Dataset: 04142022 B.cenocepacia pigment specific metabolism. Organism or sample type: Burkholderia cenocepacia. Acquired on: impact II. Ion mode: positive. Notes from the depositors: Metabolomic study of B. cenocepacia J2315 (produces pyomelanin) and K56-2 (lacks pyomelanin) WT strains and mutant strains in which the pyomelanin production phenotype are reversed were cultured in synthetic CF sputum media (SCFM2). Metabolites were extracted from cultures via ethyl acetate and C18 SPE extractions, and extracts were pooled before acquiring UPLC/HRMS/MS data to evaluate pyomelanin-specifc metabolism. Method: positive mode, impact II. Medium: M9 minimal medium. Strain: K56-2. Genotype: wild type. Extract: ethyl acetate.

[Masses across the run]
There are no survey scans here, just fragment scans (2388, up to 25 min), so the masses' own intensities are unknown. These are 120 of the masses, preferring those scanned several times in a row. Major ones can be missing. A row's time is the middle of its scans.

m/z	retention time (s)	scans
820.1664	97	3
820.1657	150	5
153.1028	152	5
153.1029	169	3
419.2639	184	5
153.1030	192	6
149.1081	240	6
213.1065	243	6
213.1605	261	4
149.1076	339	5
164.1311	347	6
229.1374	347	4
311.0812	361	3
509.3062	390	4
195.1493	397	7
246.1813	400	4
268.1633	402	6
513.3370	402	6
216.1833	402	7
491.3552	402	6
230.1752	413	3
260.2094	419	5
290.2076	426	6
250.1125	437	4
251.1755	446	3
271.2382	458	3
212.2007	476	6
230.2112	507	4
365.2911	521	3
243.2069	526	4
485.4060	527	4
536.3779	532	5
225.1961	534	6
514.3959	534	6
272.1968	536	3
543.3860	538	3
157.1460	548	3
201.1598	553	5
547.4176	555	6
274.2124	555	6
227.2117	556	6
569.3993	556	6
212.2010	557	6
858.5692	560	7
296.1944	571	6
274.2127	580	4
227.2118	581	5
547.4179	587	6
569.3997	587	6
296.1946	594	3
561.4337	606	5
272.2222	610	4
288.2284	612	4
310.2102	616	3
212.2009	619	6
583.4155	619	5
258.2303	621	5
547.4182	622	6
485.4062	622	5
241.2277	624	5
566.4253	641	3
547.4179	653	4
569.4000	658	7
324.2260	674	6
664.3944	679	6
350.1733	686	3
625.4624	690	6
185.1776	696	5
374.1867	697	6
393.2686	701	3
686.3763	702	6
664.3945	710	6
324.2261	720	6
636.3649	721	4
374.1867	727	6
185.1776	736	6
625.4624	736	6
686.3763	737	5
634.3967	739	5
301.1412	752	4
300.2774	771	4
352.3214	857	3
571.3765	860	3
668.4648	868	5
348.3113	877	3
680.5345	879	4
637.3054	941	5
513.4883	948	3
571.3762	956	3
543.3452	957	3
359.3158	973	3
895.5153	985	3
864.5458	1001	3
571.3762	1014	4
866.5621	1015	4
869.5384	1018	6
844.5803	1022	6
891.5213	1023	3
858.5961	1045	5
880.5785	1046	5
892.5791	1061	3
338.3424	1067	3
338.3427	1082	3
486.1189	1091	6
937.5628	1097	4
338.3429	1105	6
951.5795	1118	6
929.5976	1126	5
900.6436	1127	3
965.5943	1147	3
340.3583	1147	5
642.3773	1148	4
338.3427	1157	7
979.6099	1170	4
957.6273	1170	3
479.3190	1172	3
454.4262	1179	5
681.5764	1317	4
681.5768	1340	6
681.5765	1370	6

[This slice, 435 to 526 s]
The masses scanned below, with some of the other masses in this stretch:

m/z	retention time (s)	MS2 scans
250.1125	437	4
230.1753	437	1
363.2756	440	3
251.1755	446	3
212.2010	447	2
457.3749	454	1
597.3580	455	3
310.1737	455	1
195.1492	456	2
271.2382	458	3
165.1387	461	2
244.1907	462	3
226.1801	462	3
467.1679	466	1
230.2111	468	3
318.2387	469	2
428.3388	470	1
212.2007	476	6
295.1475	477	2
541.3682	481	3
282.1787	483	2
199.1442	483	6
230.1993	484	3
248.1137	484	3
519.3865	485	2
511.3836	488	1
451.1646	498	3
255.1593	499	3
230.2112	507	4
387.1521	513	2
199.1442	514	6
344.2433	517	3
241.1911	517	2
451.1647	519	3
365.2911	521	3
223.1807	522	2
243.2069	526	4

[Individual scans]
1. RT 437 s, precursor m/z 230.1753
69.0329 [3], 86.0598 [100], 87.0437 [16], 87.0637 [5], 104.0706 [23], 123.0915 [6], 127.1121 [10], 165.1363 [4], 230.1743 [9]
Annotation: C12H24NO3+; most likely C12H23NO3 as [M+H]+. No structure assigned. (p = 0.98). Class: Carboxylic acids and derivatives.
Peak formulas, by exact mass: m/z 86.0598 C4H8NO+ (loss of C8H16O2) | m/z 87.0437 C4H7O2+ (loss of C8H17NO) | m/z 104.0706 C4H10NO2+ (loss of C8H14O) | m/z 127.1121 C8H15O+ (loss of C4H9NO2) | m/z 230.1743 C12H24NO3+ precursor
Ranked candidates for C12H23NO3 [M+H]+: GABA-C8:0, CCCCCCCC(=O)NCCCC(=O)O (0.23) | Gly-C10:0, CCCCCCCCCC(=O)NCC(=O)O (0.04) | none of these (0.73)

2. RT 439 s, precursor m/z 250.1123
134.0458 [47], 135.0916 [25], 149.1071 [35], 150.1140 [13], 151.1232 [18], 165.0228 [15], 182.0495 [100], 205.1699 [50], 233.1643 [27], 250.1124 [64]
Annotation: Best ion formula, uncertain: C11H16N5S+. (p = 0.55).
Peak formulas, by exact mass: m/z 134.0458 C5H4N5+ (loss of C6H12S) | m/z 135.0916 C8H11N2+ (loss of C3H5N3S) | m/z 149.1071 C9H13N2+ (loss of C2H3N3S) | m/z 150.1140 C9H14N2+• | m/z 151.1232 C9H15N2+ (loss of C2HN3S) | m/z 165.0228 C6H5N4S+ (loss of C5H11N) | m/z 182.0495 C6H8N5S+ (loss of C5H8) | m/z 250.1124 C11H16N5S+ precursor
Ranked candidates for C11H15N5S [M+H]+: N-(3-methylbut-2-enyl)-2-methylsulfanyl-7H-purin-6-amine, CSc1nc(NCC=C(C)C)c2[nH]cnc2n1 (0.29) | none of these (0.71)

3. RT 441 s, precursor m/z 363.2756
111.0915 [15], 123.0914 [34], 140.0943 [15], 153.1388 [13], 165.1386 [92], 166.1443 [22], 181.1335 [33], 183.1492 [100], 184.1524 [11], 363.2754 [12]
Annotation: Formula candidates: C20H35N4O2+ 0.13. By mass alone: 165.1386 C10H17N2+, 153.1388 C9H17N2+, 123.0914 C7H11N2+, 111.0915 C6H11N2+.

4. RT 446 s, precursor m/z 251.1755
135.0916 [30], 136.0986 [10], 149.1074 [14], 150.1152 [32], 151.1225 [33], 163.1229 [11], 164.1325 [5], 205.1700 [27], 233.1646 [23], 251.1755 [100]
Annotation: C14H23N2O2+; most likely C14H22N2O2 as [M+H]+. No structure assigned. (p = 0.98).
Peak formulas, by exact mass: m/z 135.0916 C8H11N2+ (loss of C6H12O2) | m/z 136.0986 C8H12N2+• | m/z 149.1074 C9H13N2+ (loss of C5H10O2) | m/z 150.1152 C9H14N2+• | m/z 151.1225 C9H15N2+ (loss of C5H8O2) | m/z 163.1229 C10H15N2+ (loss of C4H8O2) | m/z 205.1700 C13H21N2+ (loss of CH2O2) | m/z 233.1646 C14H21N2O+ (loss of H2O) | m/z 251.1755 C14H23N2O2+ precursor

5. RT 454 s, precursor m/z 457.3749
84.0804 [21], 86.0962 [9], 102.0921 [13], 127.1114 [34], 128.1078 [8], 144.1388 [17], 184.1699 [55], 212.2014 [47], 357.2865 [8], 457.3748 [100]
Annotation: Formula candidates: C24H49N4O4+ 0.52. If right, neutral C24H48N4O4, [M+H]+. Assuming C24H49N4O4+: fragment formulas: 357.2865 C18H37N4O3+, 212.2014 C13H26NO+, 184.1699 C11H22NO+, 144.1388 C8H18NO+, 128.1078 C7H14NO+, 127.1114 C8H15O+, 102.0921 C5H12NO+, 86.0962 C5H12N+, 84.0804 C5H10N+.

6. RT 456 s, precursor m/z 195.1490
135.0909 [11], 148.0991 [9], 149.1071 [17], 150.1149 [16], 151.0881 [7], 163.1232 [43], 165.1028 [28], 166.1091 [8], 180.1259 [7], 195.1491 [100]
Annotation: Best ion formula, uncertain: C11H19N2O+. (p = 0.59).
Peak formulas, by exact mass: m/z 135.0909 C8H11N2+ (loss of C3H8O) | m/z 148.0991 C9H12N2+• | m/z 149.1071 C9H13N2+ (loss of C2H6O) | m/z 150.1149 C9H14N2+• | m/z 163.1232 C10H15N2+ (loss of CH4O) | m/z 165.1028 C9H13N2O+ (loss of C2H6) | m/z 180.1259 C10H16N2O+• | m/z 195.1491 C11H19N2O+ precursor

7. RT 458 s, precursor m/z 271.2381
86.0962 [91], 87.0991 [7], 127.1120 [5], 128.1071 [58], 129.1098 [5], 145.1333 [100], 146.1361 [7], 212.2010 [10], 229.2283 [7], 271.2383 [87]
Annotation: C15H31N2O2+; most likely C15H30N2O2 as [M+H]+. No structure assigned. (p = 0.99).
Peak formulas, by exact mass: m/z 86.0962 C5H12N+ (loss of C10H19NO2) | m/z 127.1120 C8H15O+ (loss of C7H16N2O) | m/z 128.1071 C7H14NO+ (loss of C8H17NO) | m/z 145.1333 C7H17N2O+ (loss of C8H14O) | m/z 212.2010 C13H26NO+ (loss of C2H5NO) | m/z 229.2283 C13H29N2O+ (loss of C2H2O) | m/z 271.2383 C15H31N2O2+ precursor
Ranked candidates for C15H30N2O2 [M+H]+: CCCCCCCC(=O)NCCCCCNC(C)=O (in silico) (0.22) | none of these (0.78)

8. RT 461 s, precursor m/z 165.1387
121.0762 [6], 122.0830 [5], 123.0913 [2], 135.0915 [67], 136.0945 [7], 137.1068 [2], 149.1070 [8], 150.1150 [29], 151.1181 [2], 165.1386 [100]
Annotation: Ion formula C10H17N2+; adduct and structure open. (p = 1.00).
Peak formulas, by exact mass: m/z 121.0762 C7H9N2+ (loss of C3H8) | m/z 135.0915 C8H11N2+ (loss of C2H6) | m/z 149.1070 C9H13N2+ (loss of CH4) | m/z 150.1150 C9H14N2+• | m/z 165.1386 C10H17N2+ precursor

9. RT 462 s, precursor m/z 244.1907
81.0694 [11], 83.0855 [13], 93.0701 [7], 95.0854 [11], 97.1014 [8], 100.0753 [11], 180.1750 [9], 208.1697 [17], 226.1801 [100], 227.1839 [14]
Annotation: C13H26NO3+; most likely C13H25NO3 as [M+H]+. No structure assigned. (p = 0.96).
Peak formulas, by exact mass: m/z 81.0694 C6H9+ (loss of C7H17NO3) | m/z 83.0855 C6H11+ (loss of C7H15NO3) | m/z 93.0701 C7H9+ | m/z 95.0854 C7H11+ (loss of C6H15NO3) | m/z 97.1014 C7H13+ (loss of C6H13NO3) | m/z 100.0753 C5H10NO+ (loss of C8H16O2) | m/z 180.1750 C12H22N+ (loss of CH2O2 + H2O) | m/z 208.1697 C13H22NO+ (loss of 2 H2O) | m/z 226.1801 C13H24NO2+ (loss of H2O)
Ranked candidates for C13H25NO3 [M+H]+: 13-amino-13-oxotridecanoic acid, NC(=O)CCCCCCCCCCCC(=O)O (in silico) (0.21) | none of these (0.79)

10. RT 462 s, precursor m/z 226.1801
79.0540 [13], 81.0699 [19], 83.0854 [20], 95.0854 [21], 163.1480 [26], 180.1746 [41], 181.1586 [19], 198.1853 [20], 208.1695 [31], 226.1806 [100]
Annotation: Appears at about the same time as scan 9, and together they fit one molecule, C13H25NO3, as [M+H]+ there and [M+H-H2O]+ here. So this ion is probably C13H24NO2+.
Peak formulas, by exact mass: m/z 79.0540 C6H7+ (loss of C7H17NO2) | m/z 81.0699 C6H9+ (loss of C7H15NO2) | m/z 83.0854 C6H11+ (loss of C7H13NO2) | m/z 95.0854 C7H11+ (loss of C6H13NO2) | m/z 163.1480 C12H19+ (loss of CH5NO2) | m/z 180.1746 C12H22N+ (loss of CH2O2) | m/z 181.1586 C12H21O+ (loss of CH3NO) | m/z 198.1853 C12H24NO+ (loss of CO) | m/z 208.1695 C13H22NO+ (loss of H2O) | m/z 226.1806 C13H24NO2+ precursor

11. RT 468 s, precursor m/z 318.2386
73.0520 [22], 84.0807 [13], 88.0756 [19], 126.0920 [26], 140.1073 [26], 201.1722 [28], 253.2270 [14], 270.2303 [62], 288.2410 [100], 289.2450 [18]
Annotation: Best ion formula, uncertain: C15H32N3O4+. (p = 0.76).
Peak formulas, by exact mass: m/z 84.0807 C5H10N+ | m/z 88.0756 C4H10NO+ | m/z 126.0920 C7H12NO+ (loss of C8H20N2O3) | m/z 140.1073 C8H14NO+ (loss of C7H18N2O3)

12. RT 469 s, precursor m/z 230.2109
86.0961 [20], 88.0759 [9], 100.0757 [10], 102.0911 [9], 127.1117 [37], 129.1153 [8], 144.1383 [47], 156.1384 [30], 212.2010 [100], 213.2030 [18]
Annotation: C13H28NO2+; most likely C13H27NO2 as [M+H]+. No structure assigned. (p = 0.99). Class: Fatty Acyls.
Peak formulas, by exact mass: m/z 86.0961 C5H12N+ (loss of C8H16O2) | m/z 88.0759 C4H10NO+ (loss of C9H18O) | m/z 100.0757 C5H10NO+ (loss of C8H18O) | m/z 102.0911 C5H12NO+ (loss of C8H16O) | m/z 127.1117 C8H15O+ (loss of C5H13NO) | m/z 144.1383 C8H18NO+ (loss of C5H10O) | m/z 156.1384 C9H18NO+ (loss of C4H10O) | m/z 212.2010 C13H26NO+ (loss of H2O)
Ranked candidates for C13H27NO2 [M+H]+: N-(3-hydroxypentyl)octanamide, CCCCCCCC(=O)NCCC(O)CC (0.14) | N-(4-hydroxypentyl)octanamide, CCCCCCCC(=O)NCCCC(C)O (0.08) | N-(2-hydroxy-3-methylbutyl)octanamide, CCCCCCCC(=O)NCC(O)C(C)C (0.05) | none of these (0.73)

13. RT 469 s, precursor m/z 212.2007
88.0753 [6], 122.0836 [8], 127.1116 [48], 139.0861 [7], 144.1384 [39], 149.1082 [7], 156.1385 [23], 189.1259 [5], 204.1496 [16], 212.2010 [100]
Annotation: Ion formula C13H26NO+; adduct and structure open. (p = 0.98).
Peak formulas, by exact mass: m/z 88.0753 C4H10NO+ (loss of C9H16) | m/z 127.1116 C8H15O+ (loss of C5H11N) | m/z 144.1384 C8H18NO+ (loss of C5H8) | m/z 156.1385 C9H18NO+ (loss of C4H8) | m/z 212.2010 C13H26NO+ precursor
Ranked candidates: N-[(E)-pent-3-enyl]octanamide, CC=CCCNC(=O)CCCCCCC as [M+H]+ (0.09) | N-(3-hydroxypentyl)octanamide, CCCCCCCC(=O)NCCC(O)CC as [M+H-H2O]+ (0.03) | none of these (0.88)

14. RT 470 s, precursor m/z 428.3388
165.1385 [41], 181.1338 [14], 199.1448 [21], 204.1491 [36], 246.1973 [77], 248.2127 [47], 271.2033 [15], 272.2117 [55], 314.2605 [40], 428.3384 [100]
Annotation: By mass alone: 165.1385 C10H17N2+.

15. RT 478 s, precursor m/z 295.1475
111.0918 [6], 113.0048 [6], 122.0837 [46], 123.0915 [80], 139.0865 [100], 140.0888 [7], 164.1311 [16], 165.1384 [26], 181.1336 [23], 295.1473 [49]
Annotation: Formula candidates: C15H23N2O2S+ 0.38. By mass alone: 165.1384 C10H17N2+, 123.0915 C7H11N2+, 111.0918 C6H11N2+.

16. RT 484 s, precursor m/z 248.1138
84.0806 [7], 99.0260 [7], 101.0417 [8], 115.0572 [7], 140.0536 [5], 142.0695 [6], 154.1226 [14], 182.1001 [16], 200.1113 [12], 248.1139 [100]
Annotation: Formula candidates: C11H22NOS2+ 0.82. If right, neutral C11H21NOS2, [M+H]+. Assuming C11H22NOS2+: assigned product ions: 200.1113 C10H18NOS+, 182.1001 C10H16NS+, 154.1226 C9H16NO+, 140.0536 C7H10NS+, 115.0572 C6H11S+, 101.0417 C5H9S+, 99.0260 C5H7S+, 84.0806 C5H10N+.

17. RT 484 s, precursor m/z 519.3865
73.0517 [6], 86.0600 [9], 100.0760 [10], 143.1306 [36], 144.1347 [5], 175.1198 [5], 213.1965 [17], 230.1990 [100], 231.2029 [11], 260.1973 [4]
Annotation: By mass alone: 100.0760 C5H10NO+, 86.0600 C4H8NO+.

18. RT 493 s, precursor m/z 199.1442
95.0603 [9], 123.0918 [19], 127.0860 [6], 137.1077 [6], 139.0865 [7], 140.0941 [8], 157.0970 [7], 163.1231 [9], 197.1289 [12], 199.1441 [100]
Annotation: Best ion formula, uncertain: C10H19N2O2+. (p = 0.76).
Peak formulas, by exact mass: m/z 95.0603 C5H7N2+ (loss of C5H12O2) | m/z 123.0918 C7H11N2+ (loss of C3H8O2) | m/z 127.0860 C6H11N2O+ (loss of C4H8O) | m/z 137.1077 C8H13N2+ (loss of C2H6O2) | m/z 139.0865 C7H11N2O+ (loss of C3H8O) | m/z 157.0970 C7H13N2O2+ (loss of C3H6) | m/z 163.1231 C10H15N2+ (loss of 2 H2O) | m/z 199.1441 C10H19N2O2+ precursor

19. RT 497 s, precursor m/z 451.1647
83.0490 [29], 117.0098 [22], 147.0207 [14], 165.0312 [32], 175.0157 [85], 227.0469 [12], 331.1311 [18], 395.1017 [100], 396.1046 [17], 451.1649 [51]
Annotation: Best ion formula, uncertain: C19H33O8P2+. (p = 0.61).
Peak formulas, by exact mass: m/z 83.0490 C5H7O+ | m/z 147.0207 C5H8O3P+ | m/z 165.0312 C5H10O4P+ | m/z 175.0157 C6H8O4P+ | m/z 227.0469 C10H12O4P+ | m/z 395.1017 C15H25O8P2+ (loss of C4H8) | m/z 451.1649 C19H33O8P2+ precursor

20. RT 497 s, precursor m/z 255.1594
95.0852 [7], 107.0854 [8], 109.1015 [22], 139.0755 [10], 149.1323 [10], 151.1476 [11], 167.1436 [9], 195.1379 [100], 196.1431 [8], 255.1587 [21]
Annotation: C14H23O4+; most likely C14H22O4 as [M+H]+. No structure assigned. (p = 0.90).
Peak formulas, by exact mass: m/z 95.0852 C7H11+ (loss of C7H12O4) | m/z 107.0854 C8H11+ (loss of C6H12O4) | m/z 109.1015 C8H13+ (loss of C6H10O4) | m/z 139.0755 C8H11O2+ (loss of C6H12O2) | m/z 149.1323 C11H17+ (loss of C3H6O4) | m/z 151.1476 C11H19+ (loss of C3H4O4) | m/z 167.1436 C11H19O+ (loss of C3H4O3) | m/z 195.1379 C12H19O2+ (loss of C2H4O2) | m/z 255.1587 C14H23O4+ precursor

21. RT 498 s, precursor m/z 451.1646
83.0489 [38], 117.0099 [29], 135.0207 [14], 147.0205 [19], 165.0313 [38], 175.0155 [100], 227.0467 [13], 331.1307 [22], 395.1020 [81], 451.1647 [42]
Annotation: Best ion formula, uncertain: C19H33O8P2+. (p = 0.61).
Peak formulas, by exact mass: m/z 83.0489 C5H7O+ | m/z 135.0207 C4H8O3P+ | m/z 147.0205 C5H8O3P+ | m/z 165.0313 C5H10O4P+ | m/z 175.0155 C6H8O4P+ | m/z 227.0467 C10H12O4P+ | m/z 395.1020 C15H25O8P2+ (loss of C4H8) | m/z 451.1647 C19H33O8P2+ precursor

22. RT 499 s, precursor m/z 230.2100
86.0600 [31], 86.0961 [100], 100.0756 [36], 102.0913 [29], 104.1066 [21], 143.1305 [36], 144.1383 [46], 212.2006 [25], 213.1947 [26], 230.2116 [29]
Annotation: C13H28NO2+; most likely C13H27NO2 as [M+H]+. No structure assigned. (p = 0.83).
Peak formulas, by exact mass: m/z 86.0600 C4H8NO+ (loss of C9H20O) | m/z 86.0961 C5H12N+ (loss of C8H16O2) | m/z 100.0756 C5H10NO+ (loss of C8H18O) | m/z 102.0913 C5H12NO+ (loss of C8H16O) | m/z 104.1066 C5H14NO+ (loss of C8H14O) | m/z 144.1383 C8H18NO+ (loss of C5H10O) | m/z 212.2006 C13H26NO+ (loss of H2O) | m/z 230.2116 C13H28NO2+ precursor

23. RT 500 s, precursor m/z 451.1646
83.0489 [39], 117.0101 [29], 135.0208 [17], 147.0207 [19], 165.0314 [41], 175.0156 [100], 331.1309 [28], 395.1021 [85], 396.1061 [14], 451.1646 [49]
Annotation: Best ion formula, uncertain: C19H33O8P2+. (p = 0.61).
Peak formulas, by exact mass: m/z 83.0489 C5H7O+ | m/z 135.0208 C4H8O3P+ | m/z 147.0207 C5H8O3P+ | m/z 165.0314 C5H10O4P+ | m/z 175.0156 C6H8O4P+ | m/z 395.1021 C15H25O8P2+ (loss of C4H8) | m/z 451.1646 C19H33O8P2+ precursor

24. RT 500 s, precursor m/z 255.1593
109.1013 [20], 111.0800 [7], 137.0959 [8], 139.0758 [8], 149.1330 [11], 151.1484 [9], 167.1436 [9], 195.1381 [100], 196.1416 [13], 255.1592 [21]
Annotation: C14H23O4+; most likely C14H22O4 as [M+H]+. No structure assigned. (p = 0.90).
Peak formulas, by exact mass: m/z 109.1013 C8H13+ (loss of C6H10O4) | m/z 111.0800 C7H11O+ (loss of C7H12O3) | m/z 137.0959 C9H13O+ (loss of C5H10O3) | m/z 139.0758 C8H11O2+ (loss of C6H12O2) | m/z 149.1330 C11H17+ (loss of C3H6O4) | m/z 151.1484 C11H19+ (loss of C3H4O4) | m/z 167.1436 C11H19O+ (loss of C3H4O3) | m/z 195.1381 C12H19O2+ (loss of C2H4O2) | m/z 255.1592 C14H23O4+ precursor

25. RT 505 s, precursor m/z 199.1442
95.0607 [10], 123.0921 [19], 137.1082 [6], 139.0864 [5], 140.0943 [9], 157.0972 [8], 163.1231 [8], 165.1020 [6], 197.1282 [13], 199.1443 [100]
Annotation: Best ion formula, uncertain: C10H19N2O2+. (p = 0.76).
Peak formulas, by exact mass: m/z 95.0607 C5H7N2+ (loss of C5H12O2) | m/z 123.0921 C7H11N2+ (loss of C3H8O2) | m/z 137.1082 C8H13N2+ (loss of C2H6O2) | m/z 139.0864 C7H11N2O+ (loss of C3H8O) | m/z 157.0972 C7H13N2O2+ (loss of C3H6) | m/z 163.1231 C10H15N2+ (loss of 2 H2O) | m/z 165.1020 C9H13N2O+ | m/z 199.1443 C10H19N2O2+ precursor

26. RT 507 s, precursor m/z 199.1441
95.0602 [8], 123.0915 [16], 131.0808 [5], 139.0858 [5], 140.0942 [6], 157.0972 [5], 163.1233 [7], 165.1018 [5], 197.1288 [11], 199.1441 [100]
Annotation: Best ion formula, uncertain: C10H19N2O2+. (p = 0.76).
Peak formulas, by exact mass: m/z 95.0602 C5H7N2+ (loss of C5H12O2) | m/z 123.0915 C7H11N2+ (loss of C3H8O2) | m/z 131.0808 C5H11N2O2+ (loss of C5H8) | m/z 139.0858 C7H11N2O+ (loss of C3H8O) | m/z 157.0972 C7H13N2O2+ (loss of C3H6) | m/z 163.1233 C10H15N2+ (loss of 2 H2O) | m/z 165.1018 C9H13N2O+ | m/z 199.1441 C10H19N2O2+ precursor

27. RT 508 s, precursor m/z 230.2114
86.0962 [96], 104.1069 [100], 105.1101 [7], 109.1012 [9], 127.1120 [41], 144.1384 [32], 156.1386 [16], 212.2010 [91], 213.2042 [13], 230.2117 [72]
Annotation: C13H28NO2+; most likely C13H27NO2 as [M+H]+. No structure assigned. (p = 0.99).
Peak formulas, by exact mass: m/z 86.0962 C5H12N+ (loss of C8H16O2) | m/z 104.1069 C5H14NO+ (loss of C8H14O) | m/z 109.1012 C8H13+ | m/z 127.1120 C8H15O+ (loss of C5H13NO) | m/z 144.1384 C8H18NO+ (loss of C5H10O) | m/z 156.1386 C9H18NO+ (loss of C4H10O) | m/z 212.2010 C13H26NO+ (loss of H2O) | m/z 230.2117 C13H28NO2+ precursor
Ranked candidates for C13H27NO2 [M+H]+: N-(4-hydroxypentyl)octanamide, CCCCCCCC(=O)NCCCC(C)O (0.08) | N-(2-hydroxy-3-methylbutyl)octanamide, CCCCCCCC(=O)NCC(O)C(C)C (0.04) | none of these (0.88)

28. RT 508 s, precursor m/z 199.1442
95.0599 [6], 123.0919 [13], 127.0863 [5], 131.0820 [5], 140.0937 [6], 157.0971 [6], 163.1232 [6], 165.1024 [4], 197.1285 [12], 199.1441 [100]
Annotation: Best ion formula, uncertain: C10H19N2O2+. (p = 0.76).
Peak formulas, by exact mass: m/z 95.0599 C5H7N2+ (loss of C5H12O2) | m/z 123.0919 C7H11N2+ (loss of C3H8O2) | m/z 127.0863 C6H11N2O+ (loss of C4H8O) | m/z 131.0820 C5H11N2O2+ (loss of C5H8) | m/z 157.0971 C7H13N2O2+ (loss of C3H6) | m/z 163.1232 C10H15N2+ (loss of 2 H2O) | m/z 165.1024 C9H13N2O+ | m/z 199.1441 C10H19N2O2+ precursor

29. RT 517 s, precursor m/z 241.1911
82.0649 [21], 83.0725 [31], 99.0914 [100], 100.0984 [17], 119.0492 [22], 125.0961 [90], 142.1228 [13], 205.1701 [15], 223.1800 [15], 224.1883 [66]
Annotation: C13H25N2O2+; most likely C13H24N2O2 as [M+H]+. No structure assigned. (p = 0.85).
Peak formulas, by exact mass: m/z 82.0649 C5H8N+ (loss of C8H17NO2) | m/z 99.0914 C5H11N2+ (loss of C8H14O2) | m/z 119.0492 C8H7O+ | m/z 125.0961 C8H13O+ (loss of C5H12N2O) | m/z 142.1228 C8H16NO+ (loss of C5H9NO) | m/z 205.1701 C13H21N2+ (loss of 2 H2O) | m/z 223.1800 C13H23N2O+ (loss of H2O)

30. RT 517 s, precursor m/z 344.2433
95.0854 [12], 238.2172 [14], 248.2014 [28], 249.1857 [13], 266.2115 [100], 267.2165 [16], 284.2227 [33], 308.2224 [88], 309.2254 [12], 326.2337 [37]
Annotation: Ion formula C18H34NO5+; adduct and structure open. (p = 1.00).
Peak formulas, by exact mass: m/z 95.0854 C7H11+ | m/z 238.2172 C15H28NO+ (loss of C3H6O4) | m/z 248.2014 C16H26NO+ | m/z 249.1857 C16H25O2+ | m/z 266.2115 C16H28NO2+ (loss of C2H6O3) | m/z 284.2227 C16H30NO3+ (loss of C2H4O2) | m/z 308.2224 C18H30NO3+ (loss of 2 H2O) | m/z 326.2337 C18H32NO4+ (loss of H2O)

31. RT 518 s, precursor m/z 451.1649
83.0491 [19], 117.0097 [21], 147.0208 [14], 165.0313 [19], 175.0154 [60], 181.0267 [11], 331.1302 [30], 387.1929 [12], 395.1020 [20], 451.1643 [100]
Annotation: Best ion formula, uncertain: C19H33O8P2+. (p = 0.61).
Peak formulas, by exact mass: m/z 83.0491 C5H7O+ | m/z 147.0208 C5H8O3P+ | m/z 165.0313 C5H10O4P+ | m/z 175.0154 C6H8O4P+ | m/z 181.0267 C5H10O5P+ | m/z 395.1020 C15H25O8P2+ (loss of C4H8) | m/z 451.1643 C19H33O8P2+ precursor

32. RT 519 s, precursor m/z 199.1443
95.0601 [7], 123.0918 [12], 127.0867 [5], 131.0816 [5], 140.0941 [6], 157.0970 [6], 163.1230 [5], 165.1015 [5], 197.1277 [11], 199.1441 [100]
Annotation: Best ion formula, uncertain: C10H19N2O2+. (p = 0.76).
Peak formulas, by exact mass: m/z 95.0601 C5H7N2+ (loss of C5H12O2) | m/z 123.0918 C7H11N2+ (loss of C3H8O2) | m/z 127.0867 C6H11N2O+ (loss of C4H8O) | m/z 131.0816 C5H11N2O2+ (loss of C5H8) | m/z 157.0970 C7H13N2O2+ (loss of C3H6) | m/z 163.1230 C10H15N2+ (loss of 2 H2O) | m/z 165.1015 C9H13N2O+ | m/z 199.1441 C10H19N2O2+ precursor

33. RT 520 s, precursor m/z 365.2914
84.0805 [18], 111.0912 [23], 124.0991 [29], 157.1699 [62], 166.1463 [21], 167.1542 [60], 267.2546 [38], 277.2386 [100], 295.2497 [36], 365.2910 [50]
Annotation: Formula candidates: C20H37N4O2+ 0.45. By mass alone: 167.1542 C10H19N2+, 157.1699 C9H21N2+, 111.0912 C6H11N2+, 84.0805 C5H10N+.

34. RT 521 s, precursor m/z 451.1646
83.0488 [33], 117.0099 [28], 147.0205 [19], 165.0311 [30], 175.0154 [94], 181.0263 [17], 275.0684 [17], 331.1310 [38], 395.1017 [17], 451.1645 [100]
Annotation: Best ion formula, uncertain: C19H33O8P2+. (p = 0.61).
Peak formulas, by exact mass: m/z 83.0488 C5H7O+ | m/z 147.0205 C5H8O3P+ | m/z 165.0311 C5H10O4P+ | m/z 175.0154 C6H8O4P+ | m/z 181.0263 C5H10O5P+ | m/z 395.1017 C15H25O8P2+ (loss of C4H8) | m/z 451.1645 C19H33O8P2+ precursor

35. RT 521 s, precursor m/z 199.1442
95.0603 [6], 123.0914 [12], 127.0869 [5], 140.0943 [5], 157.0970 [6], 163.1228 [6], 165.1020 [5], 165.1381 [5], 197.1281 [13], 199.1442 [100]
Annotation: Best ion formula, uncertain: C10H19N2O2+. (p = 0.76).
Peak formulas, by exact mass: m/z 95.0603 C5H7N2+ (loss of C5H12O2) | m/z 123.0914 C7H11N2+ (loss of C3H8O2) | m/z 127.0869 C6H11N2O+ (loss of C4H8O) | m/z 157.0970 C7H13N2O2+ (loss of C3H6) | m/z 163.1228 C10H15N2+ (loss of 2 H2O) | m/z 165.1020 C9H13N2O+ | m/z 199.1442 C10H19N2O2+ precursor

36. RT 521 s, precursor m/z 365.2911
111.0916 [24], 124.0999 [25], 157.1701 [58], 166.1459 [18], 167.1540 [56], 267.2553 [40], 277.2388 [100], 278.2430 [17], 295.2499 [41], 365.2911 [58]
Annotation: Tentatively N-(cyanomethyl)octanamide, CCCCCCCC(=O)NCC#N (C10H18N2O, [2M+H]+). This ion alone may not settle the call. (p = 0.59).
Peak formulas, by exact mass: m/z 111.0916 C6H11N2+ | m/z 157.1701 C9H21N2+ | m/z 167.1540 C10H19N2+ (loss of C10H18N2O2) | m/z 277.2388 C16H29N4+ (loss of C4H8O2) | m/z 295.2499 C16H31N4O+ (loss of C4H6O) | m/z 365.2911 C20H37N4O2+ precursor

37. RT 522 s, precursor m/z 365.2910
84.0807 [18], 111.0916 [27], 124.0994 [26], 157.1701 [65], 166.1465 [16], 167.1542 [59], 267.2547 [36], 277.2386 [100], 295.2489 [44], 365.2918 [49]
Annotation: Tentatively N-(cyanomethyl)octanamide, CCCCCCCC(=O)NCC#N (C10H18N2O, [2M+H]+). This ion alone may not settle the call. (p = 0.58).
Peak formulas, by exact mass: m/z 84.0807 C5H10N+ | m/z 111.0916 C6H11N2+ | m/z 157.1701 C9H21N2+ | m/z 167.1542 C10H19N2+ (loss of C10H18N2O2) | m/z 267.2547 C15H31N4+ (loss of C5H6O2) | m/z 277.2386 C16H29N4+ (loss of C4H8O2) | m/z 295.2489 C16H31N4O+ (loss of C4H6O) | m/z 365.2918 C20H37N4O2+ precursor

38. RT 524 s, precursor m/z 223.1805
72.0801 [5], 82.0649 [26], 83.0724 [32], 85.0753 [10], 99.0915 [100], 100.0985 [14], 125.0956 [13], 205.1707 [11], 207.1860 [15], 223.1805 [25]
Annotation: Elutes with scan 29, and together they fit one molecule, C13H24N2O2, as [M+H]+ there and [M+H-H2O]+ here. The ion is then C13H23N2O+.
Peak formulas, by exact mass: m/z 72.0801 C4H10N+ (loss of C9H13NO) | m/z 82.0649 C5H8N+ (loss of C8H15NO) | m/z 99.0915 C5H11N2+ (loss of C8H12O) | m/z 125.0956 C8H13O+ (loss of C5H10N2) | m/z 205.1707 C13H21N2+ (loss of H2O) | m/z 223.1805 C13H23N2O+ precursor

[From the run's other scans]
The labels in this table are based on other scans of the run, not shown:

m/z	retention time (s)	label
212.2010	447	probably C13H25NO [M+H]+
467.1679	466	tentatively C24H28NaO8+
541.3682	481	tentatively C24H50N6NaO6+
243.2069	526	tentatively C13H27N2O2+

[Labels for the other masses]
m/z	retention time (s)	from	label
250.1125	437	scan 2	tentatively C11H16N5S+
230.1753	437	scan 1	probably C12H23NO3 [M+H]+
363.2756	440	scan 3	unknown
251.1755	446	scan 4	probably C14H22N2O2 [M+H]+
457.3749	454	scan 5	unknown
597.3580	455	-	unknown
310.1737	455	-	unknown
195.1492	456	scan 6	tentatively C11H19N2O+
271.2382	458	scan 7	probably C15H30N2O2 [M+H]+
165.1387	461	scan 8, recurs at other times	C10H17N2+ (perhaps background, or a peak's tail)
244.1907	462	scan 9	probably C13H25NO3 [M+H]+
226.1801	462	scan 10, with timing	probably [M+H-H2O]+ of the molecule that gives 244.1907 (C13H25NO3)
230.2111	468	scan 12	probably C13H27NO2 [M+H]+
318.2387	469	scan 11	tentatively C15H32N3O4+
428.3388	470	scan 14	unknown
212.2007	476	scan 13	C13H26NO+
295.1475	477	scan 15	unknown
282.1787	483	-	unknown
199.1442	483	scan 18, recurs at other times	tentatively C10H19N2O2+ (perhaps background, or a peak's tail)
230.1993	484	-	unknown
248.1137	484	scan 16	unknown
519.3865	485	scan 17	unknown
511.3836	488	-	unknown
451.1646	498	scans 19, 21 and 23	tentatively C19H33O8P2+
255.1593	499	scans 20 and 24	probably C14H22O4 [M+H]+
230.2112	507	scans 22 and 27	probably C13H27NO2 [M+H]+
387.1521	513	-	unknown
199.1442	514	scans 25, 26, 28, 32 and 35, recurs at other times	tentatively C10H19N2O2+ (perhaps background, or a peak's tail)
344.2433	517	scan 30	C18H34NO5+
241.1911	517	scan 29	probably C13H24N2O2 [M+H]+
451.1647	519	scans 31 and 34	tentatively C19H33O8P2+
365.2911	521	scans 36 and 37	tentatively N-(cyanomethyl)octanamide, C10H18N2O [2M+H]+
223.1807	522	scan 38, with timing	probably [M+H-H2O]+ of the molecule that gives 241.1911 (C13H24N2O2)

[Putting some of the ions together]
- At 462 s, 2 masses probably come from one molecule, C13H25NO3: 244.1907 [M+H]+ and 226.1801 [M+H-H2O]+.
- At 517 s, 2 masses probably come from one molecule, C13H24N2O2: 241.1911 [M+H]+ and 223.1807 [M+H-H2O]+.